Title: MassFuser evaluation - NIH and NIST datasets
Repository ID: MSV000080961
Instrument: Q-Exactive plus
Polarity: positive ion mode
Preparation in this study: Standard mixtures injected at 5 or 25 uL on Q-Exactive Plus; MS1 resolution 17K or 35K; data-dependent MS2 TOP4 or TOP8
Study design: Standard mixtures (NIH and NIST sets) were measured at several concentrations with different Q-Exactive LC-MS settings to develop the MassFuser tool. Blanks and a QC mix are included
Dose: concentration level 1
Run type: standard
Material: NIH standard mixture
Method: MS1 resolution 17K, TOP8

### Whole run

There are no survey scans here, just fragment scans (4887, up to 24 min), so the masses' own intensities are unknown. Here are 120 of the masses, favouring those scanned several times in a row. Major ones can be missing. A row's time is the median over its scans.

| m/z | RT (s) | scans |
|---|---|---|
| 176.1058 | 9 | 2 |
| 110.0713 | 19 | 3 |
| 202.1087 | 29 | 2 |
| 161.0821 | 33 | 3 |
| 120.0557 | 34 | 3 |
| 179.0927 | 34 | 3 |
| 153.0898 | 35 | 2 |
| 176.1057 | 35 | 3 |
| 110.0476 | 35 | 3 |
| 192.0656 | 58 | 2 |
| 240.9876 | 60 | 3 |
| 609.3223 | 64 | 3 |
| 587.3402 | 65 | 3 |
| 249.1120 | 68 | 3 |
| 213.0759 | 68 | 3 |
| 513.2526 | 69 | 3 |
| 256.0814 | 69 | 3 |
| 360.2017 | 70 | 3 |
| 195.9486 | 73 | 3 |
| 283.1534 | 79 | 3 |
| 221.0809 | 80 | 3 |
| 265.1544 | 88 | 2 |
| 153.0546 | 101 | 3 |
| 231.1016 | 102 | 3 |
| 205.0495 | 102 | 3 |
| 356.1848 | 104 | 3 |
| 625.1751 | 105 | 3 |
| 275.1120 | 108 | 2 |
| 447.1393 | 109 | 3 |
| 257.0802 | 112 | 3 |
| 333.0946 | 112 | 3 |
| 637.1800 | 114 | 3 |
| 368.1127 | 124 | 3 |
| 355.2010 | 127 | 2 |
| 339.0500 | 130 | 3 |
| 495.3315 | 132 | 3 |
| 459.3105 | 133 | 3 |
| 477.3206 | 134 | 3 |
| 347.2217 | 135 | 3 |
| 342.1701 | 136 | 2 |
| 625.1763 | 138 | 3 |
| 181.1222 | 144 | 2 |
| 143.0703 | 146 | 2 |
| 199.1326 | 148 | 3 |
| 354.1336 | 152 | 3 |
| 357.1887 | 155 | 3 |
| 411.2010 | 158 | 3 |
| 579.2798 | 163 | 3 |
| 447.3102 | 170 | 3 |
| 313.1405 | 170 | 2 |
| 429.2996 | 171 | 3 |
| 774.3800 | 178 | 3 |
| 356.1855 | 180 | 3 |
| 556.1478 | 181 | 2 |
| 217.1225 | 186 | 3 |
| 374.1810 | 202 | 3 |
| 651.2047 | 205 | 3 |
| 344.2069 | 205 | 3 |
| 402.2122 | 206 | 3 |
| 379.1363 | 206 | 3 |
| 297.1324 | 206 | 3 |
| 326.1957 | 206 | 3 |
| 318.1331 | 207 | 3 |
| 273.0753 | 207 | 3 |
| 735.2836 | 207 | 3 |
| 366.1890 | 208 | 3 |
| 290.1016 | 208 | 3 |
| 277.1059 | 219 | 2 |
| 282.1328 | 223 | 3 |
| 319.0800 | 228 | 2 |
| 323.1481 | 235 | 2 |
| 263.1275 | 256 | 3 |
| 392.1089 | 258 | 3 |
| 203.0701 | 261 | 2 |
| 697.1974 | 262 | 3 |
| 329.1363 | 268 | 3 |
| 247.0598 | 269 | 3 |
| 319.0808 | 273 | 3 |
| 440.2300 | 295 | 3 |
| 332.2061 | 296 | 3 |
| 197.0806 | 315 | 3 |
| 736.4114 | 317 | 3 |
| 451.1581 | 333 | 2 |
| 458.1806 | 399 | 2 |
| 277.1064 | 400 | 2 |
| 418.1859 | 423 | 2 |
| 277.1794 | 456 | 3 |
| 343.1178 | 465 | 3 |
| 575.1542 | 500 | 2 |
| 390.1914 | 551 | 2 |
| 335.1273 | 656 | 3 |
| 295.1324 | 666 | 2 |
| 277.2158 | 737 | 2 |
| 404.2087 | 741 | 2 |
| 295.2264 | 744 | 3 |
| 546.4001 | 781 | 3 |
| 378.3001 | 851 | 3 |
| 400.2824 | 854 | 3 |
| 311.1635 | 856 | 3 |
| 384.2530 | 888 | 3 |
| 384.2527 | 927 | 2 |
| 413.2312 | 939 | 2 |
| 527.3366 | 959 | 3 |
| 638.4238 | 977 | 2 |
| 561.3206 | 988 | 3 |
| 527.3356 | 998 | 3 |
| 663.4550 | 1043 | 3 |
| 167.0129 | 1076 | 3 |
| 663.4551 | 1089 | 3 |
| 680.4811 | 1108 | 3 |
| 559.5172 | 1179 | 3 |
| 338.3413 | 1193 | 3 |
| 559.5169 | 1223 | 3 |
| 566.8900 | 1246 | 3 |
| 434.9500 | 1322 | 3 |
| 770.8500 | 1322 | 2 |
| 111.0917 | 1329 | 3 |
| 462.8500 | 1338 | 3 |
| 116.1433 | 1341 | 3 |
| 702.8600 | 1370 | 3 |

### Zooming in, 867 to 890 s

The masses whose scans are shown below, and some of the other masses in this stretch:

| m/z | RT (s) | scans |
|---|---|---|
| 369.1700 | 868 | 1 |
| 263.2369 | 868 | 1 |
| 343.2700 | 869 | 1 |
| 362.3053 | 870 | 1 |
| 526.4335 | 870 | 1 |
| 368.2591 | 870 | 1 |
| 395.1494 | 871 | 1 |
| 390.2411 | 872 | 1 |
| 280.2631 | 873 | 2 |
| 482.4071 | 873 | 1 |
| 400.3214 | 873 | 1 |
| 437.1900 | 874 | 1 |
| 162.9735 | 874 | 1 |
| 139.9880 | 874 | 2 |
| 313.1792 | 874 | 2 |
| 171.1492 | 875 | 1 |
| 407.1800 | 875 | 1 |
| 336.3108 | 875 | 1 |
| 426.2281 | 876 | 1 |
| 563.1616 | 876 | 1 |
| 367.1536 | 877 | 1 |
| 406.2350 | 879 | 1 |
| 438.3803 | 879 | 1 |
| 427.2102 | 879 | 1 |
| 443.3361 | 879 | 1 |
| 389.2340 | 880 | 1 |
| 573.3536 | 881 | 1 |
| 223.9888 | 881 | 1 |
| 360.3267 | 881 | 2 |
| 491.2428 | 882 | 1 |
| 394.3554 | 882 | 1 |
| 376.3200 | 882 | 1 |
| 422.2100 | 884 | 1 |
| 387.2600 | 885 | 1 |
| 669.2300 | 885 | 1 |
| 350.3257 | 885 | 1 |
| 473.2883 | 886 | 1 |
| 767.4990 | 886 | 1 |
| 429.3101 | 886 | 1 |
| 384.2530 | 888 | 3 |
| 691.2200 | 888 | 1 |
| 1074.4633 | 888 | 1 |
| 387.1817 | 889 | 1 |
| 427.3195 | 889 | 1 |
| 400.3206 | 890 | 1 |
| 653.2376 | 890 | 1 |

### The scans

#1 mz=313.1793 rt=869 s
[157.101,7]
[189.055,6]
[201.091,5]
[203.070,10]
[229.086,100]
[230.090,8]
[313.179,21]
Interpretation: Ion C20H25O3+, likely [M+H]+ of C20H24O3; structure open.
Possible structures for C20H24O3 [M+H]+ (probability): CC(C)=CCCC1(C)c2c(c3c(C)cccc3oc2=O)OC1C, p=0.27 | C=CC1(C)CC(CC(C)C)Oc2c1c(=O)oc1cccc(C)c21 (in silico), p=0.03 | other, p=0.70
Peaks: 157.101 = C12H13+ | 189.055 = C11H9O3+ | 201.091 = C13H13O2+ | 203.070 = C12H11O3+ | 229.086 = C14H13O3+ | 313.179 = precursor

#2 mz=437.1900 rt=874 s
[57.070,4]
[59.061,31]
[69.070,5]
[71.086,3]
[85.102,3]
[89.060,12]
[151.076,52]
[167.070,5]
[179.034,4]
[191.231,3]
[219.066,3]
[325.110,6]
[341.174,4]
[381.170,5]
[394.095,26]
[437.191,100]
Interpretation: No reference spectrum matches. No formula scored well. By mass alone: 89.060 C4H9O2+, 85.102 C6H13+, 71.086 C5H11+, 69.070 C5H9+, 59.061 C2H7N2+, 57.070 C4H9+. Possible markers: 89.060 (polyethylene glycol unit).

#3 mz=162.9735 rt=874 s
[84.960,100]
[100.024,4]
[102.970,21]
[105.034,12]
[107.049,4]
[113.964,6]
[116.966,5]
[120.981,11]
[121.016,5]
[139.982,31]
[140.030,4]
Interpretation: Likely calcium adduct ion: CaC3H7O3S+.

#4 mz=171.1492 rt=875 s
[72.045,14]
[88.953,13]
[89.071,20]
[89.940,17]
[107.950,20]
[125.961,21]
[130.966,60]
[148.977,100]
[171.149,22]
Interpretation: Ion formula probably C9H19N2O+. Much of the strong signal is not assigned to this ion.

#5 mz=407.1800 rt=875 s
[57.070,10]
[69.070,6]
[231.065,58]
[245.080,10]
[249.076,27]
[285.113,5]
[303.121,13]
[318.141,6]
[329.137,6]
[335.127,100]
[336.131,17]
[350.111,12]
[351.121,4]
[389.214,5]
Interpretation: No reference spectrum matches. No formula scored well. By mass alone: 69.070 C5H9+, 57.070 C4H9+.

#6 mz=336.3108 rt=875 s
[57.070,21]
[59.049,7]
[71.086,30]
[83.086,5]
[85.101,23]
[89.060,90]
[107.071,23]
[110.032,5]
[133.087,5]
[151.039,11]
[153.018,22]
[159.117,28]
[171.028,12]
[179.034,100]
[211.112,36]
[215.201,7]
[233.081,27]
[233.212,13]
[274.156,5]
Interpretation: Ion formula probably C18H42NO4+.

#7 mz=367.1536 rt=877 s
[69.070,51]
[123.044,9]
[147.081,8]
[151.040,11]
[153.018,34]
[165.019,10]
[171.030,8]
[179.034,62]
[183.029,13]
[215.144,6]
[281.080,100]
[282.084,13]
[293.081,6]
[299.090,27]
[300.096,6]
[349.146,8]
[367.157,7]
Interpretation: Ion formula C22H23O5+; adduct and structure open.
Peaks: 69.070 = C5H9+ | 123.044 = C7H7O2+ | 147.081 = C10H11O+ | 151.040 = C8H7O3+ | 153.018 = C7H5O4+ | 165.019 = C8H5O4+ | 171.030 = C7H7O5+ | 179.034 = C9H7O4+ | 183.029 = C8H7O5+ | 215.144 = C15H19O+ | 281.080 = C17H13O4+ | 293.081 = C18H13O4+ | 299.090 = C17H15O5+ | 367.157 = precursor

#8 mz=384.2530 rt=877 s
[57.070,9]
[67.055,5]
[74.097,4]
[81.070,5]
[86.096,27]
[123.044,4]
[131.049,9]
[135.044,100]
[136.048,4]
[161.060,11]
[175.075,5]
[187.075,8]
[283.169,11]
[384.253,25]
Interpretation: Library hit: guineensine; C24H33NO3; [M+H]+; CC(C)CNC(=O)C=CC=CCCCCCCC=Cc1ccc2c(c1)OCO2. Branching and double-bond position are not determined by this spectrum.
Peaks: 57.070 = C4H9+ | 67.055 = C5H7+ | 74.097 = C4H12N+ | 81.070 = C6H9+ | 86.096 = C5H12N+ | 123.044 = C7H7O2+ | 131.049 = C9H7O+ | 135.044 = C8H7O2+ | 161.060 = C10H9O2+ | 175.075 = C11H11O2+ | 187.075 = C12H11O2+ | 283.169 = C19H23O2+ | 384.253 = precursor

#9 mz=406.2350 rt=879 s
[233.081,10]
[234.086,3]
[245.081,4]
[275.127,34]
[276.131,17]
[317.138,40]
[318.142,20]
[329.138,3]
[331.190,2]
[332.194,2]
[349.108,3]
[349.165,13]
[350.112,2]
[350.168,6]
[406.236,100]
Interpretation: [M+Na]+ of C24H33NO3; a weak lead is guineensine, CC(C)CNC(=O)C=CC=CCCCCCCC=Cc1ccc2c(c1)OCO2 or something close to it. Class: Benzodioxoles. This ion alone may not settle the call.
Peaks: 233.081 = C14H12NNaO+• | 275.127 = C17H18NNaO+• | 349.165 = C20H24NNaO3+• | 406.236 = precursor

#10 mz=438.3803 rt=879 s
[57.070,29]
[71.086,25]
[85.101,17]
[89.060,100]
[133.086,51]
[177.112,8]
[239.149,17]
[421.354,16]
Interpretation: Ion C23H52NO6+, likely [M+NH4]+ of C23H48O6; structure open. Class: Organooxygen compounds.
Peaks: 57.070 = C4H9+ | 71.086 = C5H11+ | 85.101 = C6H13+ | 239.149 = C10H23O6+ | 421.354 = C23H49O6+

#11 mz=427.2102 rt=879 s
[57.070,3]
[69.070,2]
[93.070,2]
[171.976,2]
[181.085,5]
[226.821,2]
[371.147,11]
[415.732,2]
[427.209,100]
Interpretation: Ion formula probably C23H32NaO6+. This ion alone may not settle the call.
Peaks: 57.070 = C4H9+ | 69.070 = C5H9+ | 93.070 = C7H9+ | 181.085 = C10H13O3+ | 371.147 = C19H24NaO6+ | 427.209 = precursor

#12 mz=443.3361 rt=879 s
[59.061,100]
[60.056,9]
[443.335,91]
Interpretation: Appears at about the same time as scan 10, and together they fit one molecule, C23H48O6, as [M+NH4]+ there and [M+Na]+ here. So this ion is probably C23H48NaO6+.

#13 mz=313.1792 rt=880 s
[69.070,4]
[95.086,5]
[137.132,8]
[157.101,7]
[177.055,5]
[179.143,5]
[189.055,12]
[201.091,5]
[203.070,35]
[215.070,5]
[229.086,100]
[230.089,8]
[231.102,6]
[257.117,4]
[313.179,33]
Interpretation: Ion C20H25O3+, likely [M+H]+ of C20H24O3; structure open.
Possible structures for C20H24O3 [M+H]+ (probability): CC(C)=CCCC1(C)c2c(c3c(C)cccc3oc2=O)OC1C, p=0.27 | C=CC1(C)CC(CC(C)C)Oc2c1c(=O)oc1cccc(C)c21 (in silico), p=0.03 | other, p=0.70
Peaks: 69.070 = C5H9+ | 95.086 = C7H11+ | 137.132 = C10H17+ | 157.101 = C12H13+ | 177.055 = C10H9O3+ | 179.143 = C12H19O+ | 189.055 = C11H9O3+ | 201.091 = C13H13O2+ | 203.070 = C12H11O3+ | 215.070 = C13H11O3+ | 229.086 = C14H13O3+ | 231.102 = C14H15O3+ | 257.117 = C16H17O3+ | 313.179 = precursor

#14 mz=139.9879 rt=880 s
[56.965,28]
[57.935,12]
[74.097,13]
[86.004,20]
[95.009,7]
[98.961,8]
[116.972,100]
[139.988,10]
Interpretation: Reads as inorganic or metal-containing ion.

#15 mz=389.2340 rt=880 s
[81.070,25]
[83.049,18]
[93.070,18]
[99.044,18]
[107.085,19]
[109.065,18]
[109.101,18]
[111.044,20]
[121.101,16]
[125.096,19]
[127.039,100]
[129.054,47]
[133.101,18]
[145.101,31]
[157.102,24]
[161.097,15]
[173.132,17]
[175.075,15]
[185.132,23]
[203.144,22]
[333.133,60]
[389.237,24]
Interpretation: Ion formula probably C23H33O5+.
Peaks: 81.070 = C6H9+ | 83.049 = C5H7O+ | 93.070 = C7H9+ | 99.044 = C5H7O2+ | 107.085 = C8H11+ | 109.065 = C7H9O+ | 109.101 = C8H13+ | 111.044 = C6H7O2+ | 121.101 = C9H13+ | 125.096 = C8H13O+ | 127.039 = C6H7O3+ | 129.054 = C6H9O3+ | 133.101 = C10H13+ | 145.101 = C11H13+ | 157.102 = C12H13+ | 161.097 = C11H13O+ | 173.132 = C13H17+ | 175.075 = C11H11O2+ | 185.132 = C14H17+ | 203.144 = C14H19O+ | 389.237 = precursor

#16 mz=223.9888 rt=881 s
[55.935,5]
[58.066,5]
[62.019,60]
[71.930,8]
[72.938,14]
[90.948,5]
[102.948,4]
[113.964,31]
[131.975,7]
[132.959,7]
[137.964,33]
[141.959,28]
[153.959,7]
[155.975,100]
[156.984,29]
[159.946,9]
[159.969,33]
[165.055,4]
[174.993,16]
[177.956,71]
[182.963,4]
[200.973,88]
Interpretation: Reads as inorganic or metal-containing ion.

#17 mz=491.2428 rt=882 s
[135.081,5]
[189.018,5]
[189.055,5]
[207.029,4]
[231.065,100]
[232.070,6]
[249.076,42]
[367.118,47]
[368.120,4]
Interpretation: Ion C30H35O6+, likely [M+H]+ of C30H34O6; structure open.
Possible structures for C30H34O6 [M+H]+ (probability): mallotophilippen D, CC(C)=CCCC(C)=CCc1c(O)c2c(c(C(=O)C=Cc3ccc(O)c(O)c3)c1O)OC(C)(C)C=C2, p=0.40 | other, p=0.60
Peaks: 135.081 = C9H11O+ | 189.055 = C11H9O3+ | 207.029 = C10H7O5+ | 231.065 = C13H11O4+ | 249.076 = C13H13O5+ | 367.118 = C21H19O6+

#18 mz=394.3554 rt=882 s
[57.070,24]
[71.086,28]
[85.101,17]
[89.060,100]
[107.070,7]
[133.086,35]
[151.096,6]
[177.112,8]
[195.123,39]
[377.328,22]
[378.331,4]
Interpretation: Ion C21H48NO5+, likely [M+NH4]+ of C21H44O5; structure open.
Peaks: 57.070 = C4H9+ | 71.086 = C5H11+ | 85.101 = C6H13+ | 107.070 = C4H11O3+ | 151.096 = C6H15O4+ | 195.123 = C8H19O5+ | 377.328 = C21H45O5+

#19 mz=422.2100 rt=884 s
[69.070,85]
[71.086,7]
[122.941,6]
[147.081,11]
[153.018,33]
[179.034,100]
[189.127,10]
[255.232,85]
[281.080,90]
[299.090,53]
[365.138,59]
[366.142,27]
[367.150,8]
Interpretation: Appears at about the same time as scan 8, and together they fit one molecule, C24H33NO3, as [M+H]+ there and [M+K]+ here. Going by this scan only: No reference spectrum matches. No formula scored well. By mass alone: 71.086 C5H11+, 69.070 C5H9+.

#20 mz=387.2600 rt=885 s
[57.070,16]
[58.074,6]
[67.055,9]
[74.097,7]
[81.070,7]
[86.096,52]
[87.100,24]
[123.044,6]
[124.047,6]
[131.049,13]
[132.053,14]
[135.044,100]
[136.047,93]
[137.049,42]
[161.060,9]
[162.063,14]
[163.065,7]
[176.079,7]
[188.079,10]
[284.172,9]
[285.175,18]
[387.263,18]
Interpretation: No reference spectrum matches. No formula scored well. By mass alone: 86.096 C5H12N+, 81.070 C6H9+, 74.097 C4H12N+, 67.055 C5H7+, 57.070 C4H9+. Possible markers: 86.096 (leucine or isoleucine immonium).

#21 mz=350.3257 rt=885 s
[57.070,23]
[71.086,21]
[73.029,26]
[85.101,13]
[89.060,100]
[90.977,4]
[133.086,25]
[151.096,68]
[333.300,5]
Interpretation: [M+NH4]+ of C19H40O4; a weak lead is 2-[2-(2-tridecoxyethoxy)ethoxy]ethanol, CCCCCCCCCCCCCOCCOCCOCCO or something close to it. Class: Organooxygen compounds.
Peaks: 57.070 = C4H9+ | 71.086 = C5H11+ | 73.029 = C3H5O2+ | 85.101 = C6H13+ | 151.096 = C6H15O4+ | 333.300 = C19H41O4+

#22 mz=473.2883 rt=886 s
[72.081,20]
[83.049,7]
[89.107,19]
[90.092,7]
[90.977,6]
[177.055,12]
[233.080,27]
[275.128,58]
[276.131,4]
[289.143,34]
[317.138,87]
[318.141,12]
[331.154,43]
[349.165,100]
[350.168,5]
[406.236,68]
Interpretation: Ion formula probably C28H41O6+.
Peaks: 83.049 = C5H7O+ | 177.055 = C10H9O3+ | 233.080 = C13H13O4+ | 275.128 = C16H19O4+ | 289.143 = C17H21O4+ | 317.138 = C18H21O5+ | 331.154 = C19H23O5+ | 349.165 = C19H25O6+ | 406.236 = C23H34O6+•

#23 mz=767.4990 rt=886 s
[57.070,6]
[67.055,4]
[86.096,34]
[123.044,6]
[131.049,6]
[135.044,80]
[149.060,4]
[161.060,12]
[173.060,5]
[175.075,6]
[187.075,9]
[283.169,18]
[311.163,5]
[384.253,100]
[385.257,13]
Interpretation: Comes out with scan 8, and the two masses fit one molecule, C24H33NO3, as [M+H]+ there and [2M+H]+ here. So this ion is probably C48H67N2O6+.
Peaks: 57.070 = C4H9+ | 67.055 = C5H7+ | 86.096 = C5H12N+ | 123.044 = C7H7O2+ | 131.049 = C9H7O+ | 135.044 = C8H7O2+ | 149.060 = C9H9O2+ | 161.060 = C10H9O2+ | 173.060 = C11H9O2+ | 175.075 = C11H11O2+ | 187.075 = C12H11O2+ | 283.169 = C19H23O2+ | 311.163 = C20H23O3+ | 384.253 = C24H34NO3+

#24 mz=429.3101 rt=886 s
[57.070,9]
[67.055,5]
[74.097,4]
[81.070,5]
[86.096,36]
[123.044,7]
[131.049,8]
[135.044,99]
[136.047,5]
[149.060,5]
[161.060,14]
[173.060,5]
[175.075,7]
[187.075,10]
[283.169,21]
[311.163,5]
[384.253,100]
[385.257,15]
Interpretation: Ion formula probably C26H41N2O3+.
Peaks: 57.070 = C4H9+ | 67.055 = C5H7+ | 74.097 = C4H12N+ | 81.070 = C6H9+ | 86.096 = C5H12N+ | 123.044 = C7H7O2+ | 131.049 = C9H7O+ | 135.044 = C8H7O2+ | 149.060 = C9H9O2+ | 161.060 = C10H9O2+ | 173.060 = C11H9O2+ | 175.075 = C11H11O2+ | 187.075 = C12H11O2+ | 283.169 = C19H23O2+ | 384.253 = C24H34NO3+

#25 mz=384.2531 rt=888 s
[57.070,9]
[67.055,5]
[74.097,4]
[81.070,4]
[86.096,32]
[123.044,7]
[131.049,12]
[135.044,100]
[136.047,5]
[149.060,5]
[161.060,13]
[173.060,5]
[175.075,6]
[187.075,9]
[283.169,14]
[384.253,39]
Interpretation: [M+H]+ of guineensine (C24H33NO3); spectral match. CC(C)CNC(=O)C=CC=CCCCCCCC=Cc1ccc2c(c1)OCO2 Branching and double-bond position are not determined by this spectrum. (Benzodioxoles).
Peaks: 57.070 = C4H9+ | 67.055 = C5H7+ | 74.097 = C4H12N+ | 81.070 = C6H9+ | 86.096 = C5H12N+ | 123.044 = C7H7O2+ | 131.049 = C9H7O+ | 135.044 = C8H7O2+ | 149.060 = C9H9O2+ | 161.060 = C10H9O2+ | 173.060 = C11H9O2+ | 175.075 = C11H11O2+ | 187.075 = C12H11O2+ | 283.169 = C19H23O2+ | 384.253 = precursor

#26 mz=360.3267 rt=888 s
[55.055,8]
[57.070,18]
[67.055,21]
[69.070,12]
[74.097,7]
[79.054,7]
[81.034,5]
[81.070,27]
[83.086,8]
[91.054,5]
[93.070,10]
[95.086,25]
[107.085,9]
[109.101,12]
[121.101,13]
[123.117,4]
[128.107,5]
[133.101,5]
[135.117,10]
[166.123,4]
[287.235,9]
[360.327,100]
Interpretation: A weak lead: FA 20:4 amide of isobutylamine, C24H41NO, [M+H]+.
Peaks: 55.055 = C4H7+ | 57.070 = C4H9+ | 67.055 = C5H7+ | 69.070 = C5H9+ | 74.097 = C4H12N+ | 79.054 = C6H7+ | 81.034 = C5H5O+ | 81.070 = C6H9+ | 83.086 = C6H11+ | 91.054 = C7H7+ | 93.070 = C7H9+ | 95.086 = C7H11+ | 107.085 = C8H11+ | 109.101 = C8H13+ | 121.101 = C9H13+ | 123.117 = C9H15+ | 128.107 = C7H14NO+ | 133.101 = C10H13+ | 135.117 = C10H15+ | 166.123 = C10H16NO+ | 360.327 = precursor

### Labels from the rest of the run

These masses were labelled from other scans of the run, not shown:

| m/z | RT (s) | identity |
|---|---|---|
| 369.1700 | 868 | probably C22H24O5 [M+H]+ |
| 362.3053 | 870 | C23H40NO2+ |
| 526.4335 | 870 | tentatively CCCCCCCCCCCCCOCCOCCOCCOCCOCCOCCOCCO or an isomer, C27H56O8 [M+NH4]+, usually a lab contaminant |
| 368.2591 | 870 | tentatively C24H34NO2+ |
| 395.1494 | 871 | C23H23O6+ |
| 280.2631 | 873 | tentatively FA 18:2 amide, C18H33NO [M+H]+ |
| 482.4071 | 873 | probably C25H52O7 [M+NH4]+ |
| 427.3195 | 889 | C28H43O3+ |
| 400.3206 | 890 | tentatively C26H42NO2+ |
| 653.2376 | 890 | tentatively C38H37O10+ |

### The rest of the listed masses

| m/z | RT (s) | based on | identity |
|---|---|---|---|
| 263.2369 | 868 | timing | probably [M+H-NH3]+ of the molecule that gives 280.2631 (tentatively FA 18:2 amide) |
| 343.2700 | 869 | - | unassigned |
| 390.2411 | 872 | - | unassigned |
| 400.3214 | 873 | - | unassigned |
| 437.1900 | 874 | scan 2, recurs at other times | unassigned (perhaps background, or a peak's tail) |
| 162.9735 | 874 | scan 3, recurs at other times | probably a calcium adduct ion (perhaps background, or a peak's tail) |
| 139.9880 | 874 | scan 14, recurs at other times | probably an inorganic or metal-containing ion (perhaps background, or a peak's tail) |
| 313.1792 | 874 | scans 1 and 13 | probably C20H24O3 [M+H]+ |
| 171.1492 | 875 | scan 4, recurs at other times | tentatively C9H19N2O+ (the spectrum may be mixed) (perhaps background, or a peak's tail) |
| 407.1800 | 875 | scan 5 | unassigned |
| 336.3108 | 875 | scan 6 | tentatively C18H42NO4+ |
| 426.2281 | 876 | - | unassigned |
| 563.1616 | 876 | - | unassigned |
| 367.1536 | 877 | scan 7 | C22H23O5+ |
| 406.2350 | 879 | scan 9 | tentatively guineensine or an isomer, C24H33NO3 [M+Na]+ |
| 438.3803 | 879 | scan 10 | probably C23H48O6 [M+NH4]+ |
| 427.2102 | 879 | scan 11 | tentatively C23H32NaO6+ |
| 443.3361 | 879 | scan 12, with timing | probably [M+Na]+ of the molecule that gives 438.3803 (C23H48O6) |
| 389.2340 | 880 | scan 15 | tentatively C23H33O5+ |
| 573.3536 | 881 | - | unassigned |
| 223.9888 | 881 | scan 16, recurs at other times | probably an inorganic or metal-containing ion (perhaps background, or a peak's tail) |
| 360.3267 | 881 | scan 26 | tentatively FA 20:4 amide of isobutylamine, C24H41NO [M+H]+ |
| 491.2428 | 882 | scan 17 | probably C30H34O6 [M+H]+ |
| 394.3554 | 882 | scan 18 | probably C21H44O5 [M+NH4]+ |
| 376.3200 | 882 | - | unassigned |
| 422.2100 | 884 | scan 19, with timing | probably [M+K]+ of the molecule that gives 384.2530 (putatively guineensine or an isomer) |
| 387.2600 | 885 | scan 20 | unassigned |
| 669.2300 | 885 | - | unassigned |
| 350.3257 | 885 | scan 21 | tentatively 2-[2-(2-tridecoxyethoxy)ethoxy]ethanol or an isomer, C19H40O4 [M+NH4]+, usually a lab contaminant |
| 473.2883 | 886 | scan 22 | tentatively C28H41O6+ |
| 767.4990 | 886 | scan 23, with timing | probably [2M+H]+ of the molecule that gives 384.2530 (putatively guineensine or an isomer) |
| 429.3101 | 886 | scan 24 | tentatively C26H41N2O3+ |
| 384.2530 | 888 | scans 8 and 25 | putatively guineensine or an isomer, C24H33NO3 [M+H]+ |
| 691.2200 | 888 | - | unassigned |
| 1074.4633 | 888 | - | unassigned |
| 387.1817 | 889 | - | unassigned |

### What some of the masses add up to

- At 873 s, 2 masses probably come from one molecule, tentatively FA 18:2 amide (C18H33NO): 280.2631 [M+H]+ and 263.2369 [M+H-NH3]+.
- At 879 s, 2 masses probably come from one molecule, C23H48O6: 438.3803 [M+NH4]+ and 443.3361 [M+Na]+.
- At 888 s, 3 masses probably come from one molecule, putatively guineensine or an isomer (C24H33NO3): 384.2530 [M+H]+, 422.2100 [M+K]+ and 767.4990 [2M+H]+.